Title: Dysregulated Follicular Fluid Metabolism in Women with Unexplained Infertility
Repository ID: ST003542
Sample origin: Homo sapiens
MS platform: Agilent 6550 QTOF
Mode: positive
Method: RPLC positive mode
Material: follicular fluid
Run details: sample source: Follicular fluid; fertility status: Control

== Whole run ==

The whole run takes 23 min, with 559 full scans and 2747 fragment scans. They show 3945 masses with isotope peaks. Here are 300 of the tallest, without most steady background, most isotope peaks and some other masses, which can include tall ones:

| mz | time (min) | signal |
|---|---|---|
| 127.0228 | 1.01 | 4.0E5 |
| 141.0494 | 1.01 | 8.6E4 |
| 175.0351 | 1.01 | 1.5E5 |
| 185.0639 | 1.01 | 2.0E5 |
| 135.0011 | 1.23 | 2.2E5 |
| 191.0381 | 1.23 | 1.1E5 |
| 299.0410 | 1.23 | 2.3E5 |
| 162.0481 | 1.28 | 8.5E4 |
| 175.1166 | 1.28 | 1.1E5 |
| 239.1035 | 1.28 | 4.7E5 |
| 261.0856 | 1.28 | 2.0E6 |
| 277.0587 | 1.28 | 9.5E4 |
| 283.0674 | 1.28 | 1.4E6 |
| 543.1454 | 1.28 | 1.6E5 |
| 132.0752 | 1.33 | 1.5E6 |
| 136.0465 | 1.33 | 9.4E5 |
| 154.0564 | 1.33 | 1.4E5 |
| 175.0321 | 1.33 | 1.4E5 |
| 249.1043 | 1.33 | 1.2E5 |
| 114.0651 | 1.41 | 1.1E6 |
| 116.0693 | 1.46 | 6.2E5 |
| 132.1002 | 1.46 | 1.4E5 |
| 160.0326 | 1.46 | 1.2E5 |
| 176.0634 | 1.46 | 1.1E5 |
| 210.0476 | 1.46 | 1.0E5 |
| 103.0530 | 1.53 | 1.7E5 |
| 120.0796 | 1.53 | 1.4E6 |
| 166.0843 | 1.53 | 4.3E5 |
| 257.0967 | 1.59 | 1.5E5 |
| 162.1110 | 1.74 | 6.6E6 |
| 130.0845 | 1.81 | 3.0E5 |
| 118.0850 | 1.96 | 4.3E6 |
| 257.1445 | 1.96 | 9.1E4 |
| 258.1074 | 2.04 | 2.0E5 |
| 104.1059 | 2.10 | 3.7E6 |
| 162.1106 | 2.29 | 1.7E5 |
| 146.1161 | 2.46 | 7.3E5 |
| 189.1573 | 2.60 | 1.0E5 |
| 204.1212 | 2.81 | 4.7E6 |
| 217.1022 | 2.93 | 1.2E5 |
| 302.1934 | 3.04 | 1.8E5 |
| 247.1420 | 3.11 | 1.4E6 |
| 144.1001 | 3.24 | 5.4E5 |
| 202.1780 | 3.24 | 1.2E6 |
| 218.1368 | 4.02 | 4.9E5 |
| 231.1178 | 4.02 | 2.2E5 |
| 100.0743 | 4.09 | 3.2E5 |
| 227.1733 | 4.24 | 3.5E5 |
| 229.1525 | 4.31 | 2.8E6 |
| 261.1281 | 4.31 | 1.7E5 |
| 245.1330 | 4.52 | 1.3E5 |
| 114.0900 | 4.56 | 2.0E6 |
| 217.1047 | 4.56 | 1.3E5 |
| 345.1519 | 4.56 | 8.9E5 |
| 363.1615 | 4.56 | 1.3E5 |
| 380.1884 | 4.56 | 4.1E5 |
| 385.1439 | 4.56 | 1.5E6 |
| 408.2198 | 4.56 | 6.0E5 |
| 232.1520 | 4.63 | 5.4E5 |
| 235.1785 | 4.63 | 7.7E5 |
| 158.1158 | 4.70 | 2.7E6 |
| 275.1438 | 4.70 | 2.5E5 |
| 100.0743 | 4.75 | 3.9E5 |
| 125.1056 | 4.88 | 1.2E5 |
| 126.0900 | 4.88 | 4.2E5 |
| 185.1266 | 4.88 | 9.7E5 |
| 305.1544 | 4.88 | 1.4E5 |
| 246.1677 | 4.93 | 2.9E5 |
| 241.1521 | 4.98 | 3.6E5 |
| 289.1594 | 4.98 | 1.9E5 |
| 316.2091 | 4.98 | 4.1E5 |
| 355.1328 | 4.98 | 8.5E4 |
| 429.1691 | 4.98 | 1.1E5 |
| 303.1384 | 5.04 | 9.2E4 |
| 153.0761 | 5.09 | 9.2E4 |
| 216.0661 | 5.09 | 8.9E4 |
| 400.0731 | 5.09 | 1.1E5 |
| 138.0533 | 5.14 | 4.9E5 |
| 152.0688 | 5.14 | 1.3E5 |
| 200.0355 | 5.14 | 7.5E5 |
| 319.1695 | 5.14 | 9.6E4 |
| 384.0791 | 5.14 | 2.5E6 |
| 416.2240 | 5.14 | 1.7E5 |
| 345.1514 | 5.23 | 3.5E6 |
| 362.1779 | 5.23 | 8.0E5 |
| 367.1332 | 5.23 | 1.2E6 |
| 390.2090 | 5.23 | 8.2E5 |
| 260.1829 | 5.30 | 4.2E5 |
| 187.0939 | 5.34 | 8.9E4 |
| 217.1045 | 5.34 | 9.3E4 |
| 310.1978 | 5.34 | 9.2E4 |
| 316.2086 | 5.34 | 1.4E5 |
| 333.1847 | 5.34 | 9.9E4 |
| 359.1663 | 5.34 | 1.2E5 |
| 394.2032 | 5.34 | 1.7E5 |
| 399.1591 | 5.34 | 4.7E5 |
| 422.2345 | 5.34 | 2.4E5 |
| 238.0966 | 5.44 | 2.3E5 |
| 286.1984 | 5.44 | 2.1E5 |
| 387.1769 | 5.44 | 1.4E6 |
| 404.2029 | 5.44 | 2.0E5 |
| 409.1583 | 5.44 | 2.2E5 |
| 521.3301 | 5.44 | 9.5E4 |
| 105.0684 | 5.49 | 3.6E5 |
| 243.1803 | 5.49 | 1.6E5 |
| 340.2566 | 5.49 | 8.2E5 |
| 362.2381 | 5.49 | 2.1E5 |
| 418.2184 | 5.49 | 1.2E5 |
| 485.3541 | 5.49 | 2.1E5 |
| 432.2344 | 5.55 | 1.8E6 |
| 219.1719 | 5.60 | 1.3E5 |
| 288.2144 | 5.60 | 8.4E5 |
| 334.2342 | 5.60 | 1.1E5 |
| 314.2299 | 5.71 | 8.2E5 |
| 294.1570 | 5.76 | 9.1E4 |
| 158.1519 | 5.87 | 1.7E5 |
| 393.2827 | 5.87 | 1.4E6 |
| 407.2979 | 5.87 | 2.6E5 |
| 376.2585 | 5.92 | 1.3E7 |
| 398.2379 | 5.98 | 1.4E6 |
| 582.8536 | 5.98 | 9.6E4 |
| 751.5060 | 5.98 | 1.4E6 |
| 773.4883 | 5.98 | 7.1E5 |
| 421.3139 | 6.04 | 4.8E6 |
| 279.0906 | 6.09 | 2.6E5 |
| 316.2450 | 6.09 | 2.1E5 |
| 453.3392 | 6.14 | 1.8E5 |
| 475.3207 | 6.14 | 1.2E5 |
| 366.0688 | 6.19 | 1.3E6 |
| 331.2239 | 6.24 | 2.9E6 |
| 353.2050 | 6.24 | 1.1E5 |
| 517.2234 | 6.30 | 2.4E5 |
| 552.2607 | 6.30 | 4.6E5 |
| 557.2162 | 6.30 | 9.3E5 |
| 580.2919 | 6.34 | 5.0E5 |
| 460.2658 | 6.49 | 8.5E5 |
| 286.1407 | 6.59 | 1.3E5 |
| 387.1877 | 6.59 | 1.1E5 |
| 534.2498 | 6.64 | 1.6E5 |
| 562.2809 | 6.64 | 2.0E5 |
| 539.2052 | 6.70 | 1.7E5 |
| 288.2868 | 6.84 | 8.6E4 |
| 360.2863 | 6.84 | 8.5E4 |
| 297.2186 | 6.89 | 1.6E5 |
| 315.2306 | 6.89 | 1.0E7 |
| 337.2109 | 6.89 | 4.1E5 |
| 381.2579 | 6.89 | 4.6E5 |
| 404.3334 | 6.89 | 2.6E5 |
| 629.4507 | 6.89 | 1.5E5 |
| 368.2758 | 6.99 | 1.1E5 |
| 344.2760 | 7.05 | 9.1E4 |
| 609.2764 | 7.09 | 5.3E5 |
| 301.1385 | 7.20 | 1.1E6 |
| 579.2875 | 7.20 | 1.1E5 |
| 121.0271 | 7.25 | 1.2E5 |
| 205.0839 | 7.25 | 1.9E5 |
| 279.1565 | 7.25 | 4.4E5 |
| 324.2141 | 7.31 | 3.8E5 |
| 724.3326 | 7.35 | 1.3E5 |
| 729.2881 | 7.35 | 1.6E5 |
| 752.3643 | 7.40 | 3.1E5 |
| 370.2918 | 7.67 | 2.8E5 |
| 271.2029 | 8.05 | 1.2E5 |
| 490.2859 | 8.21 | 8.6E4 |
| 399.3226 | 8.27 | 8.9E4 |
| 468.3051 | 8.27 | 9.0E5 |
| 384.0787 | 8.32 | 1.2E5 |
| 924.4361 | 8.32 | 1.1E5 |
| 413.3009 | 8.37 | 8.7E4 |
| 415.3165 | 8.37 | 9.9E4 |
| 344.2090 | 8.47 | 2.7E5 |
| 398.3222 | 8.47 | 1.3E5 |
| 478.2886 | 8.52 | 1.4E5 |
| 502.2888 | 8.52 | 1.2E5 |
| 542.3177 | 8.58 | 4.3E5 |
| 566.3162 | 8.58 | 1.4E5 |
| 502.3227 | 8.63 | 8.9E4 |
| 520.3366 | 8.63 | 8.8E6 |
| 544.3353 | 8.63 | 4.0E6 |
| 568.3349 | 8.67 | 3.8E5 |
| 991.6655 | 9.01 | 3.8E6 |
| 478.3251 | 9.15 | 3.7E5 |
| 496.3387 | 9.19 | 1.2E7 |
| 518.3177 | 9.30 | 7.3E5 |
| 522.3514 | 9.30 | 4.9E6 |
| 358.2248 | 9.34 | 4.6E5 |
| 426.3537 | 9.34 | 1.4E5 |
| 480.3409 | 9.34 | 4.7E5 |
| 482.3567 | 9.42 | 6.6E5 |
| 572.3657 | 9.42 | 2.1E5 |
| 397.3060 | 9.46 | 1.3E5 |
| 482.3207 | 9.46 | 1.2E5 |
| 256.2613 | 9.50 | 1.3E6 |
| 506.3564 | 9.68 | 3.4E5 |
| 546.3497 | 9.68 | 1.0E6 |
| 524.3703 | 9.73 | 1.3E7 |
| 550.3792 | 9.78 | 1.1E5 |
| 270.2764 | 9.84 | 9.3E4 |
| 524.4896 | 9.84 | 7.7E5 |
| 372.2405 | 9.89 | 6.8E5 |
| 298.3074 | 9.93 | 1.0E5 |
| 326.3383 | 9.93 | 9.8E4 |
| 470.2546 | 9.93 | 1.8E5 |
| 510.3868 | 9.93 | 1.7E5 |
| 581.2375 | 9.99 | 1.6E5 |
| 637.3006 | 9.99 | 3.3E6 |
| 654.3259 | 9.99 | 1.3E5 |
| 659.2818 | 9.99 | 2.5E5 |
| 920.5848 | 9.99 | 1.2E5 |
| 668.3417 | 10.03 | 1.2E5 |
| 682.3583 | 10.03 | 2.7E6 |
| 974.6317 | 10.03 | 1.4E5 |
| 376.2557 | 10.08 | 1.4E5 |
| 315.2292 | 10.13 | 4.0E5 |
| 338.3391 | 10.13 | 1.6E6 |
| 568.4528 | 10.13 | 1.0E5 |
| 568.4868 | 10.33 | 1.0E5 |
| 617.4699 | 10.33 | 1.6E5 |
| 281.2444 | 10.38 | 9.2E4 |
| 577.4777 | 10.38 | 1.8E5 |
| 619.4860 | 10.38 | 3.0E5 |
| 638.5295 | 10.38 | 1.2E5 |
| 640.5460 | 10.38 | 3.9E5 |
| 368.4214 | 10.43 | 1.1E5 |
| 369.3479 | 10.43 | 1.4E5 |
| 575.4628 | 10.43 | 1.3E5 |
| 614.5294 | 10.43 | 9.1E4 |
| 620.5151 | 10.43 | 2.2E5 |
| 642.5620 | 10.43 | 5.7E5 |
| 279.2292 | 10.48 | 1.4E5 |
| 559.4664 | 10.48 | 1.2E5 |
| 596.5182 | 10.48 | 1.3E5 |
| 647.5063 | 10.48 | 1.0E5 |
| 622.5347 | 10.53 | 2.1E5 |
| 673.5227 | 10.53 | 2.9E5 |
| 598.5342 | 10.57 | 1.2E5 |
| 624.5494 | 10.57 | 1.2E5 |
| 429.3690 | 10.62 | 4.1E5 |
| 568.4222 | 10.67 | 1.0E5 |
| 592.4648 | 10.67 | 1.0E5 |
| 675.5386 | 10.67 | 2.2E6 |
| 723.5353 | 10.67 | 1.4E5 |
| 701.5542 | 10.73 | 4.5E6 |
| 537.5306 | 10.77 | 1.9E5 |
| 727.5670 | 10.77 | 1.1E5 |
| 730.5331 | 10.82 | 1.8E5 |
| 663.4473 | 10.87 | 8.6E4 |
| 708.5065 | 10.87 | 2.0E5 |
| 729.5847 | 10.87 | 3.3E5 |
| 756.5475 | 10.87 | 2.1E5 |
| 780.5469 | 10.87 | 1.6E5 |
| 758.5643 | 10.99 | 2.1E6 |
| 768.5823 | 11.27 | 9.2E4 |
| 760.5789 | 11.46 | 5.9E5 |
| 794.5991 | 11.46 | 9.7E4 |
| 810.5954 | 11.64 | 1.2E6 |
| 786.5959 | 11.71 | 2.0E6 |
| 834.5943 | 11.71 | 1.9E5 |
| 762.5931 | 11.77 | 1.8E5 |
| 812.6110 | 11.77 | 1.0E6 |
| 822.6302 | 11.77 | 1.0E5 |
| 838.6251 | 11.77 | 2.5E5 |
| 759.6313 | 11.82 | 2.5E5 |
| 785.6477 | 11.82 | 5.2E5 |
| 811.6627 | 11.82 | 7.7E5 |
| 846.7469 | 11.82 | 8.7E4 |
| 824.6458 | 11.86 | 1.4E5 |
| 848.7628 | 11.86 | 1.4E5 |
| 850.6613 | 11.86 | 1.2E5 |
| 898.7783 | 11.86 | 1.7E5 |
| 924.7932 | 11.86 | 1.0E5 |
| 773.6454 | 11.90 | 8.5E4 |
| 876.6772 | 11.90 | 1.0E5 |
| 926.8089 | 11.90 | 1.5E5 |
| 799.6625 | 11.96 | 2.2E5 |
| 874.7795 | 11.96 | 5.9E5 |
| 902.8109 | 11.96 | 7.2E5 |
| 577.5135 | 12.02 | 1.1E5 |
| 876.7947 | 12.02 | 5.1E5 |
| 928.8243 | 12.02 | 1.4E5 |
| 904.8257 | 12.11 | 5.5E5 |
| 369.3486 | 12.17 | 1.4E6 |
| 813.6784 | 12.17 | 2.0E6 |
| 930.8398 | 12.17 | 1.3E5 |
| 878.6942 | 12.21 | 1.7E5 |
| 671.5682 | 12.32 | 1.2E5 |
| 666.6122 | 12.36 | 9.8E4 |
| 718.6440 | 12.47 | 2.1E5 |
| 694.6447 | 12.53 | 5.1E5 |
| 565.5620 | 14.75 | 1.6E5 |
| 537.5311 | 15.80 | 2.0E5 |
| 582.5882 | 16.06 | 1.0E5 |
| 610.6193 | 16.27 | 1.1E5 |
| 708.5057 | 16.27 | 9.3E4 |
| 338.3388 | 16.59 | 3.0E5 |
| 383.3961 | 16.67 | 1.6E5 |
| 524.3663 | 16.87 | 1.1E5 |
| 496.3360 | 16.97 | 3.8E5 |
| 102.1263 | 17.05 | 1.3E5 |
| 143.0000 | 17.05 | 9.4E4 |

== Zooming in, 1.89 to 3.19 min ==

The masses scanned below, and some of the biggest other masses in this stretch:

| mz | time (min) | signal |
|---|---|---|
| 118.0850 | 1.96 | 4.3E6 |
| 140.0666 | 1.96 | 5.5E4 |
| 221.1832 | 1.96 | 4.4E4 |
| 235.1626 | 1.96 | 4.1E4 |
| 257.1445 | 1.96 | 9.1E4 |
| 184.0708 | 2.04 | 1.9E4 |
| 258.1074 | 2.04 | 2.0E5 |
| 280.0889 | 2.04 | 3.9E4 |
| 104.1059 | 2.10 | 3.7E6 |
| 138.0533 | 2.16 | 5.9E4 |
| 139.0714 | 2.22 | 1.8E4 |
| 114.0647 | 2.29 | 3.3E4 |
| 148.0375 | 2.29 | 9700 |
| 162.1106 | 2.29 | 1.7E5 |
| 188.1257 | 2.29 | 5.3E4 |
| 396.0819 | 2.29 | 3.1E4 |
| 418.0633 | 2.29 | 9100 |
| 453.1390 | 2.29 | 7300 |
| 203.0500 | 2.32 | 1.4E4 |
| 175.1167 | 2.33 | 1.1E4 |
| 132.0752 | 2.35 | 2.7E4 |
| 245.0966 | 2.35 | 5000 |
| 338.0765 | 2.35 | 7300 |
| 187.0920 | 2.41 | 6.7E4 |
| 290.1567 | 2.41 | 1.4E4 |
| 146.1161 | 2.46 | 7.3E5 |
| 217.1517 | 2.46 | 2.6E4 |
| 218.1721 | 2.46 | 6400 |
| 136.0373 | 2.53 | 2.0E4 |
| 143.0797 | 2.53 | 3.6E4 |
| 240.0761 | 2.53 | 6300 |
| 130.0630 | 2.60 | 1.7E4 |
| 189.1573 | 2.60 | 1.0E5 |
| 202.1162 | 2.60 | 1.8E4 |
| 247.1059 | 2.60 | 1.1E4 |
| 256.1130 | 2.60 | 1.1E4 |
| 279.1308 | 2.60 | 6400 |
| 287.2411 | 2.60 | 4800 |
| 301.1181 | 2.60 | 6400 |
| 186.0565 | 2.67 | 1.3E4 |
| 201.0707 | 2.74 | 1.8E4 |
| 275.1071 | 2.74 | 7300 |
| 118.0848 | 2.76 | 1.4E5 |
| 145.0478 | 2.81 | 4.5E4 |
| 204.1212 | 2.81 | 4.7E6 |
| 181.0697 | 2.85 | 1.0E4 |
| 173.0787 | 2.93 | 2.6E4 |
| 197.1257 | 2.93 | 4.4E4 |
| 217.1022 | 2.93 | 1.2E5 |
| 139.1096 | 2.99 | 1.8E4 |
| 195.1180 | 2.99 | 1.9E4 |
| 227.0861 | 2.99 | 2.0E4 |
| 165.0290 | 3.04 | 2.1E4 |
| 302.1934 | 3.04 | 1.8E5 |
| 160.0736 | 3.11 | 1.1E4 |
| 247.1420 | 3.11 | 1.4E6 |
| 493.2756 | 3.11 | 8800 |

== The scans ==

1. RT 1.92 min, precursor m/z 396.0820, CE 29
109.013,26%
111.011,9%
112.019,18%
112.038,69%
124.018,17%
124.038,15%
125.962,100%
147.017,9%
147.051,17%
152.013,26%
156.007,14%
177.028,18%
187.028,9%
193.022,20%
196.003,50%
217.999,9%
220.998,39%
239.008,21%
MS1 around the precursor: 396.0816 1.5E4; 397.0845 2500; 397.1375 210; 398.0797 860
Formula candidates: C16H18N3O7S+ 0.70. Top candidate: [M+H]+ of C16H17N3O7S. Under C16H18N3O7S+: peaks explained: 239.008 C9H7N2O4S+, 220.998 C9H5N2O3S+, 196.003 C8H6NO3S+, 193.022 C8H5N2O4+, 177.028 C8H5N2O3+, 125.962 C4NO2S+, 124.038 C6H6NO2+, 112.038 C5H6NO2+, 111.011 C2H7O3S+, 109.013 C2H5O5+.

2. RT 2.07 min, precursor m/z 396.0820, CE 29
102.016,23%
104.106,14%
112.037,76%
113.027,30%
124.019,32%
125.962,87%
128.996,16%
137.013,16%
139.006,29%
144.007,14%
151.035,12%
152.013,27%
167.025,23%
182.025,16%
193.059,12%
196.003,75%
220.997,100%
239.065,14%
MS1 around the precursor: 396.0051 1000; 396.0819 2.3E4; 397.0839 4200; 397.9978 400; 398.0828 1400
Low-mass fragments fit 104.106 C5H14NO+.

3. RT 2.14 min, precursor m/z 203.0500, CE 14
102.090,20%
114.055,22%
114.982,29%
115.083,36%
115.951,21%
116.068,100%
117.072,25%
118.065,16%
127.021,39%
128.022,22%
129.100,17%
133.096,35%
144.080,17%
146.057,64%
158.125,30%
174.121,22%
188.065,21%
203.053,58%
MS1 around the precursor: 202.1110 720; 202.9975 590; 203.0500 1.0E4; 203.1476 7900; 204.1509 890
Not annotated.

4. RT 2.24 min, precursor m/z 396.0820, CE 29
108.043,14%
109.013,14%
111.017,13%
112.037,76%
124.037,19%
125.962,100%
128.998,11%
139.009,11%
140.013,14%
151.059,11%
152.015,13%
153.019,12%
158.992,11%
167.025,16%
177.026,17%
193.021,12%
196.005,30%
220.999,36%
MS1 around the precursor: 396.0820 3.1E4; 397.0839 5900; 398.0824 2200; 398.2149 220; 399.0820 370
Low-mass fragments fit 112.037 C5H6NO2+, 111.017 C4H3N2O2+, 108.043 C6H6NO+.

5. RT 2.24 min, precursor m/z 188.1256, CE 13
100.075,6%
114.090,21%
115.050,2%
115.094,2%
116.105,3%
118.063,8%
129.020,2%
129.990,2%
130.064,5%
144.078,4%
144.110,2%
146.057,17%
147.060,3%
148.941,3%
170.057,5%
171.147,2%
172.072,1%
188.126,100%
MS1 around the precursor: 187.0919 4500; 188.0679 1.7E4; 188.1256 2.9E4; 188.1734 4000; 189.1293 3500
Low-mass fragments fit 114.090 C6H12NO+, 100.075 C5H10NO+.

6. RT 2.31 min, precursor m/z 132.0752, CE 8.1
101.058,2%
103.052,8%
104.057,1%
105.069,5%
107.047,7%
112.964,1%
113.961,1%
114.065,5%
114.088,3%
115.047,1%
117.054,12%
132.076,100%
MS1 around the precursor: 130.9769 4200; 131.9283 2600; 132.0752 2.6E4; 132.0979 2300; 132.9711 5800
Best ion formula, uncertain: C4H10N3O2+.

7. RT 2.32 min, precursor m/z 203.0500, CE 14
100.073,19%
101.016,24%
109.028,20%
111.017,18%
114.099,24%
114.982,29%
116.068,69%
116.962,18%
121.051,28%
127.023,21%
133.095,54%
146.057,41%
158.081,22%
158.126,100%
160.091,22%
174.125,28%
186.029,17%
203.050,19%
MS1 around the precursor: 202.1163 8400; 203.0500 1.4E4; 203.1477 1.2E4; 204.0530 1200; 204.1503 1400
No annotation.

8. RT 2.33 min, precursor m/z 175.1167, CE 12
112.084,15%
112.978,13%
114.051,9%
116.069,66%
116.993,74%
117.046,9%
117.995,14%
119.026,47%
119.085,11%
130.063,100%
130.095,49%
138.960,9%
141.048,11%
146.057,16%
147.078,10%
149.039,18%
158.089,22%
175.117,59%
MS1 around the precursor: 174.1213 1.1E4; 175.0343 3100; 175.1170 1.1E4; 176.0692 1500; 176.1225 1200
Best ion formula, uncertain: C6H15N4O2+. This spectrum alone may not be enough to confirm it. Some main peaks are unassigned, so the spectrum may be mixed.

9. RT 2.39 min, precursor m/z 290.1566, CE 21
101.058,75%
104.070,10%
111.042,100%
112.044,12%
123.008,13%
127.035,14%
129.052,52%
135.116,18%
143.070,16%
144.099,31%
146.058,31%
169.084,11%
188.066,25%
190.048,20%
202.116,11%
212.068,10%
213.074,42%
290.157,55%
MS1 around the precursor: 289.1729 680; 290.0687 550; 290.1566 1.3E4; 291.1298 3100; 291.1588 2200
Best ion formula, uncertain: C13H24NO6+. A better scan would help confirm this. (p = 0.74).
Peak formulas, by exact mass:
- 101.058 C5H9O2+
- 104.070 C4H10NO2+
- 111.042 C6H7O2+
- 129.052 C6H9O3+
- 135.116 C10H15+
- 143.070 C10H9N+•
- 146.058 C9H8NO+
- 169.084 C9H13O3+
- 213.074 C10H13O5+
- 290.157 precursor

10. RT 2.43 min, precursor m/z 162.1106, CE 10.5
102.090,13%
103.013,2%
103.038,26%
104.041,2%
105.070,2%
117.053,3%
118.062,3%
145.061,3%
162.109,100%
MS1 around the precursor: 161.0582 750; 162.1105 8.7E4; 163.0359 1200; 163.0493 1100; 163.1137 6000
Composition C7H16NO3+; not identified further. (p = 1.00).
Peak formulas, by exact mass:
- 102.090 C5H12NO+
- 103.038 C4H7O3+
- 117.053 C5H9O3+
- 162.109 precursor

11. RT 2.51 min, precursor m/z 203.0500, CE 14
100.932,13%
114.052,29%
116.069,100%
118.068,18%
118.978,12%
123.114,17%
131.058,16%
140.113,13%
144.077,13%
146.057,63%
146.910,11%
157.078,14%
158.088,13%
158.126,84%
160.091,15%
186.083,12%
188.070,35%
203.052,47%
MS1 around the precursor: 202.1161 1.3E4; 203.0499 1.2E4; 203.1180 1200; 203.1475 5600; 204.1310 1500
No confident match or formula.

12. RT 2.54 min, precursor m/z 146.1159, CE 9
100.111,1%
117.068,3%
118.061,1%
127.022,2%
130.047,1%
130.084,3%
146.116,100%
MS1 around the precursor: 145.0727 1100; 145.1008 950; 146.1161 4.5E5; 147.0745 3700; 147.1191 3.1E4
Best ion formula, uncertain: C7H16NO2+.

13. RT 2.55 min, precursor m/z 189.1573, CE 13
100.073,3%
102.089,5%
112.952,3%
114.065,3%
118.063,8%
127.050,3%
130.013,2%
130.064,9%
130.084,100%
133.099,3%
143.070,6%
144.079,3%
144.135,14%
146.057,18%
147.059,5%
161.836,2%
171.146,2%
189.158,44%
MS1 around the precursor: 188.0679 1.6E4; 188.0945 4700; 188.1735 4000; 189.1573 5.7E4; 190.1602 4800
Best ion formula, uncertain: C9H21N2O2+. (p = 0.72).
Peak formulas, by exact mass:
- 130.084 C6H12NO2+
- 189.158 precursor

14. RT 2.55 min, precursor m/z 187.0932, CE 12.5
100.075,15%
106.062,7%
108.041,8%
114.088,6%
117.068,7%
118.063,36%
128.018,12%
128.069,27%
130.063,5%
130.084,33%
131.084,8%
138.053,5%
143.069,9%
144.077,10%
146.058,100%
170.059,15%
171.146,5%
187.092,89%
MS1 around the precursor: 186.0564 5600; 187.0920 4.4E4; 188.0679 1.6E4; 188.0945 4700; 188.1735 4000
Low-mass fragments fit 143.069 C7H11O3+.

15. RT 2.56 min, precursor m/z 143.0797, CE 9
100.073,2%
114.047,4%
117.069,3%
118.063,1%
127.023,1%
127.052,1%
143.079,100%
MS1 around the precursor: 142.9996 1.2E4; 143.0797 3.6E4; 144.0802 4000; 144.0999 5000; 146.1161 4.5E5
Best ion formula, uncertain: C6H11N2O2+. May be an in-source fragment.

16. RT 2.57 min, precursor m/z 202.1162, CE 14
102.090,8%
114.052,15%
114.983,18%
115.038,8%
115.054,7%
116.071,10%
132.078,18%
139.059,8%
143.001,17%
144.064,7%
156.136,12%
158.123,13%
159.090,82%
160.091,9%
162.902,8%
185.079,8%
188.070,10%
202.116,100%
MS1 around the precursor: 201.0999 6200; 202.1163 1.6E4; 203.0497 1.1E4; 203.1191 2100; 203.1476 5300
Low-mass fragments fit 144.064 C6H10NO3+, 115.038 C5H7O3+.

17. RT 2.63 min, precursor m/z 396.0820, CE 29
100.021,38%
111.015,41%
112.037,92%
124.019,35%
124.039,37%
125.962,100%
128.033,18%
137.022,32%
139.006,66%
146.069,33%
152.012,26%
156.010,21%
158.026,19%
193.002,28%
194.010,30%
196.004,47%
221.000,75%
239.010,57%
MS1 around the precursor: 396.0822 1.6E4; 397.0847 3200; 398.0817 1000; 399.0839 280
Neutral losses: C8H13NO5 to 193.002. Low-mass fragments fit 146.069 C8H8N3+, 128.033 C5H6NO3+, 112.037 C5H6NO2+.

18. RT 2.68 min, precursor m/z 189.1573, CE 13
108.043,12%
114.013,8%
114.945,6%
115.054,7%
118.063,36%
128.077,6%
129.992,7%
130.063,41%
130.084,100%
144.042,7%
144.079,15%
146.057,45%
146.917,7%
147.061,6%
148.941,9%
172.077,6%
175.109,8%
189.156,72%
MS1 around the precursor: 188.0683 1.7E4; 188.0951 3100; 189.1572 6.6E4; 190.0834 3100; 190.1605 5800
Best ion formula, uncertain: C9H21N2O2+.

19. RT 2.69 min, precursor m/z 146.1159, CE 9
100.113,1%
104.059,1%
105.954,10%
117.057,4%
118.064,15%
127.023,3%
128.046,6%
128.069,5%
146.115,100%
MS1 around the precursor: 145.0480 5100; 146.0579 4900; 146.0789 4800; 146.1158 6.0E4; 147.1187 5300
Best ion formula, uncertain: C7H16NO2+.

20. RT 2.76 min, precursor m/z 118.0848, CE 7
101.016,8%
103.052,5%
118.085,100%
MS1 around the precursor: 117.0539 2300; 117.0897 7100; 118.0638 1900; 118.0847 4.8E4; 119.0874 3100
Composition C5H12NO2+; not identified further. A better scan would help confirm this.

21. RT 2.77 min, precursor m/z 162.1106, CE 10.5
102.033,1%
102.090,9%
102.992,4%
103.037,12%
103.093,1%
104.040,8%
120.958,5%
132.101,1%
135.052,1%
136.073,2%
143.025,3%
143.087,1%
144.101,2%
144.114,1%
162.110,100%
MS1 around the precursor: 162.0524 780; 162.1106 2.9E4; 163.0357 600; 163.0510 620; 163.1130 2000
Composition C7H16NO3+; not identified further.

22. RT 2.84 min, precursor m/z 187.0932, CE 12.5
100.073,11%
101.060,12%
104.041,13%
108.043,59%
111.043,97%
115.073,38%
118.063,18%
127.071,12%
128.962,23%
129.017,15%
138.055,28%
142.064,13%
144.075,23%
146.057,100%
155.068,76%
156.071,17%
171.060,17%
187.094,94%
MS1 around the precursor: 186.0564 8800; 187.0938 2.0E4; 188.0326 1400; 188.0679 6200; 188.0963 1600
Neutral losses: CH4O to 155.068. Low-mass fragments fit 118.063 C8H8N+.

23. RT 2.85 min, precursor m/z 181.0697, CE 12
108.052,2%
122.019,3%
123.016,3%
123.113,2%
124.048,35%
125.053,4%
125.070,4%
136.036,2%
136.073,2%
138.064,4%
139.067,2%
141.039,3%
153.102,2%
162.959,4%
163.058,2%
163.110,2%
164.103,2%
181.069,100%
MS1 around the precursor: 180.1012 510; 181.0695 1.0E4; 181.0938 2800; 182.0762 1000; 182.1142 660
Best ion formula, uncertain: C7H9N4O2+. (p = 0.87).
Peak formulas, by exact mass:
- 124.048 C5H6N3O+
- 125.070 C6H9N2O+
- 138.064 C6H8N3O+
- 141.039 C4H5N4O2+
- 181.069 precursor
Candidates for C7H8N4O2 [M+H]+, with the chance of each:
- Paraxanthine, Cn1c(O)nc2ncn(C)c2c1=O, p=11%
- Theobromine, Cn1cnc2c1c(=O)[nH]c(=O)n2C, p=6%
- Cn1c2ncnc-2c(O)n(C)c1=O, p=5%
- Theophylline, Cn1c(=O)c2[nH]cnc2n(C)c1=O, p=5%
- not listed, p=73%

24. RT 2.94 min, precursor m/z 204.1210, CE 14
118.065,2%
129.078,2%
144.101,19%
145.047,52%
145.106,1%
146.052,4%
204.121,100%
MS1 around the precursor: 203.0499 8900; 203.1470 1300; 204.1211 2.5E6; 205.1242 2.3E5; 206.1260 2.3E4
Composition C9H18NO4+; not identified further. A better scan would help confirm this.

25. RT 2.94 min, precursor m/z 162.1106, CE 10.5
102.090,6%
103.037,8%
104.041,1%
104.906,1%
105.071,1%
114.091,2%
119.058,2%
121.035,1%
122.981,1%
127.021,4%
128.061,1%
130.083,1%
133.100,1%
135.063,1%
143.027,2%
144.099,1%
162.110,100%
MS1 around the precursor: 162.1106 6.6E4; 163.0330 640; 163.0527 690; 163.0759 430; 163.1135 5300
Composition C7H16NO3+; not identified further.

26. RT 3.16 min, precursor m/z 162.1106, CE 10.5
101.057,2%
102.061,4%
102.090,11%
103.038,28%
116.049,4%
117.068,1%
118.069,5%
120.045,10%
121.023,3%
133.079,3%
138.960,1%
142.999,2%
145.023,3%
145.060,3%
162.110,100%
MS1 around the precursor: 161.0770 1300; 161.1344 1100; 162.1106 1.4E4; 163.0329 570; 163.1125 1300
Best ion formula, uncertain: C7H16NO3+. (p = 0.88).
Peak formulas, by exact mass:
- 102.090 C5H12NO+
- 103.038 C4H7O3+
- 162.110 precursor

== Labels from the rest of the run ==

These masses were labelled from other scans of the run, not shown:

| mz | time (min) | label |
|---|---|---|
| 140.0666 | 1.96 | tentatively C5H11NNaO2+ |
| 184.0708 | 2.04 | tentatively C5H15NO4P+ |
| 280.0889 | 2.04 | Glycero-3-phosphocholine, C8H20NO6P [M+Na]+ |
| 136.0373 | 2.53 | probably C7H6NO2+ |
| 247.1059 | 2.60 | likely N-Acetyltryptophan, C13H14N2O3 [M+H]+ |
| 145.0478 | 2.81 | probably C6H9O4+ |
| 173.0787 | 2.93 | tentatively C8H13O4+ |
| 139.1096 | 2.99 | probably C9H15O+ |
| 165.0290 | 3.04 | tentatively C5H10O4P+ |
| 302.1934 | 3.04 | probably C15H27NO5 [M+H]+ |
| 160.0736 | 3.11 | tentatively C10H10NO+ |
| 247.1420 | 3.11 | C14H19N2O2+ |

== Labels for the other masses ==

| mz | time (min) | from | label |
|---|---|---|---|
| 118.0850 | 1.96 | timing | probably [M+H]+ of the molecule that gives 140.0666 (tentatively C5H11NO2) |
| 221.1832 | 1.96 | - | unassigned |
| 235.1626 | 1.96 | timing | probably [2M+H]+ of the molecule that gives 140.0666 (tentatively C5H11NO2) |
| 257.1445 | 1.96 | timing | probably [2M+Na]+ of the molecule that gives 140.0666 (tentatively C5H11NO2) |
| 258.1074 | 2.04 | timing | probably [M+H]+ of the molecule that gives 280.0889 (Glycero-3-phosphocholine) |
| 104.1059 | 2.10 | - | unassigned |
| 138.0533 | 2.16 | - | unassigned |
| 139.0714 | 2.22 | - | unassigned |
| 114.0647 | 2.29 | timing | probably an in-source fragment of the molecule that gives 132.0752 (tentatively C4H10N3O2+) |
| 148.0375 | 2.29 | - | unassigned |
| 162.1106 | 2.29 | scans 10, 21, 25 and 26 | C7H16NO3+ |
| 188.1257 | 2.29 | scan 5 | unassigned |
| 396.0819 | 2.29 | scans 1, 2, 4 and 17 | unassigned |
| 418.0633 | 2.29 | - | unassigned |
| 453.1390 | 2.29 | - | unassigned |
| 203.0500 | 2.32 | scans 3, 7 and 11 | unassigned |
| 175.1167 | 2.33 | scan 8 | tentatively C6H15N4O2+ (the spectrum may be mixed) |
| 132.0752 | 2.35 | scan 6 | tentatively C4H10N3O2+ |
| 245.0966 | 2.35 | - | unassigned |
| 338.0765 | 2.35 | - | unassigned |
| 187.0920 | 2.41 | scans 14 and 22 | unassigned |
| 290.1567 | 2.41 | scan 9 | tentatively C13H24NO6+ |
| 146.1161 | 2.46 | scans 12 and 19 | tentatively C7H16NO2+ |
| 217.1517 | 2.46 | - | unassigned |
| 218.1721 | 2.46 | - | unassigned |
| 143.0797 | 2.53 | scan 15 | tentatively C6H11N2O2+ |
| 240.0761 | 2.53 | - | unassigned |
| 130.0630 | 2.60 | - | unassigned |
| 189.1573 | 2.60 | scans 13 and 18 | tentatively C9H21N2O2+ |
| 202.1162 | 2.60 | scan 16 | unassigned |
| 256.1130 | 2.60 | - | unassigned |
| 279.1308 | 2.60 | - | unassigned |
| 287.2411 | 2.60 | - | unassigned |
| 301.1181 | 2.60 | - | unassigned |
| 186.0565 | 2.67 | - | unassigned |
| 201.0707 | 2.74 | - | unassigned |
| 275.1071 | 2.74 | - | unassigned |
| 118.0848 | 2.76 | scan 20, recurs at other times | probably C5H12NO2+ (perhaps background, or a peak's tail) |
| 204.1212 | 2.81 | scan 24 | probably C9H18NO4+ |
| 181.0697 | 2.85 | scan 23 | tentatively C7H9N4O2+ |
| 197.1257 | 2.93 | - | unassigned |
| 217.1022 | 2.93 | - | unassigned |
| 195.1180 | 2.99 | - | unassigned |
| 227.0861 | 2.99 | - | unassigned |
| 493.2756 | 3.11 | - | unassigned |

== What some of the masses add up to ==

- At 1.96 min, 4 masses probably come from one molecule, C5H11NO2: 140.0666 [M+Na]+, 118.0850 [M+H]+, 235.1626 [2M+H]+ and 257.1445 [2M+Na]+.
- At 2.04 min, 2 masses probably come from one molecule, Glycero-3-phosphocholine (C8H20NO6P): 280.0889 [M+Na]+ and 258.1074 [M+H]+.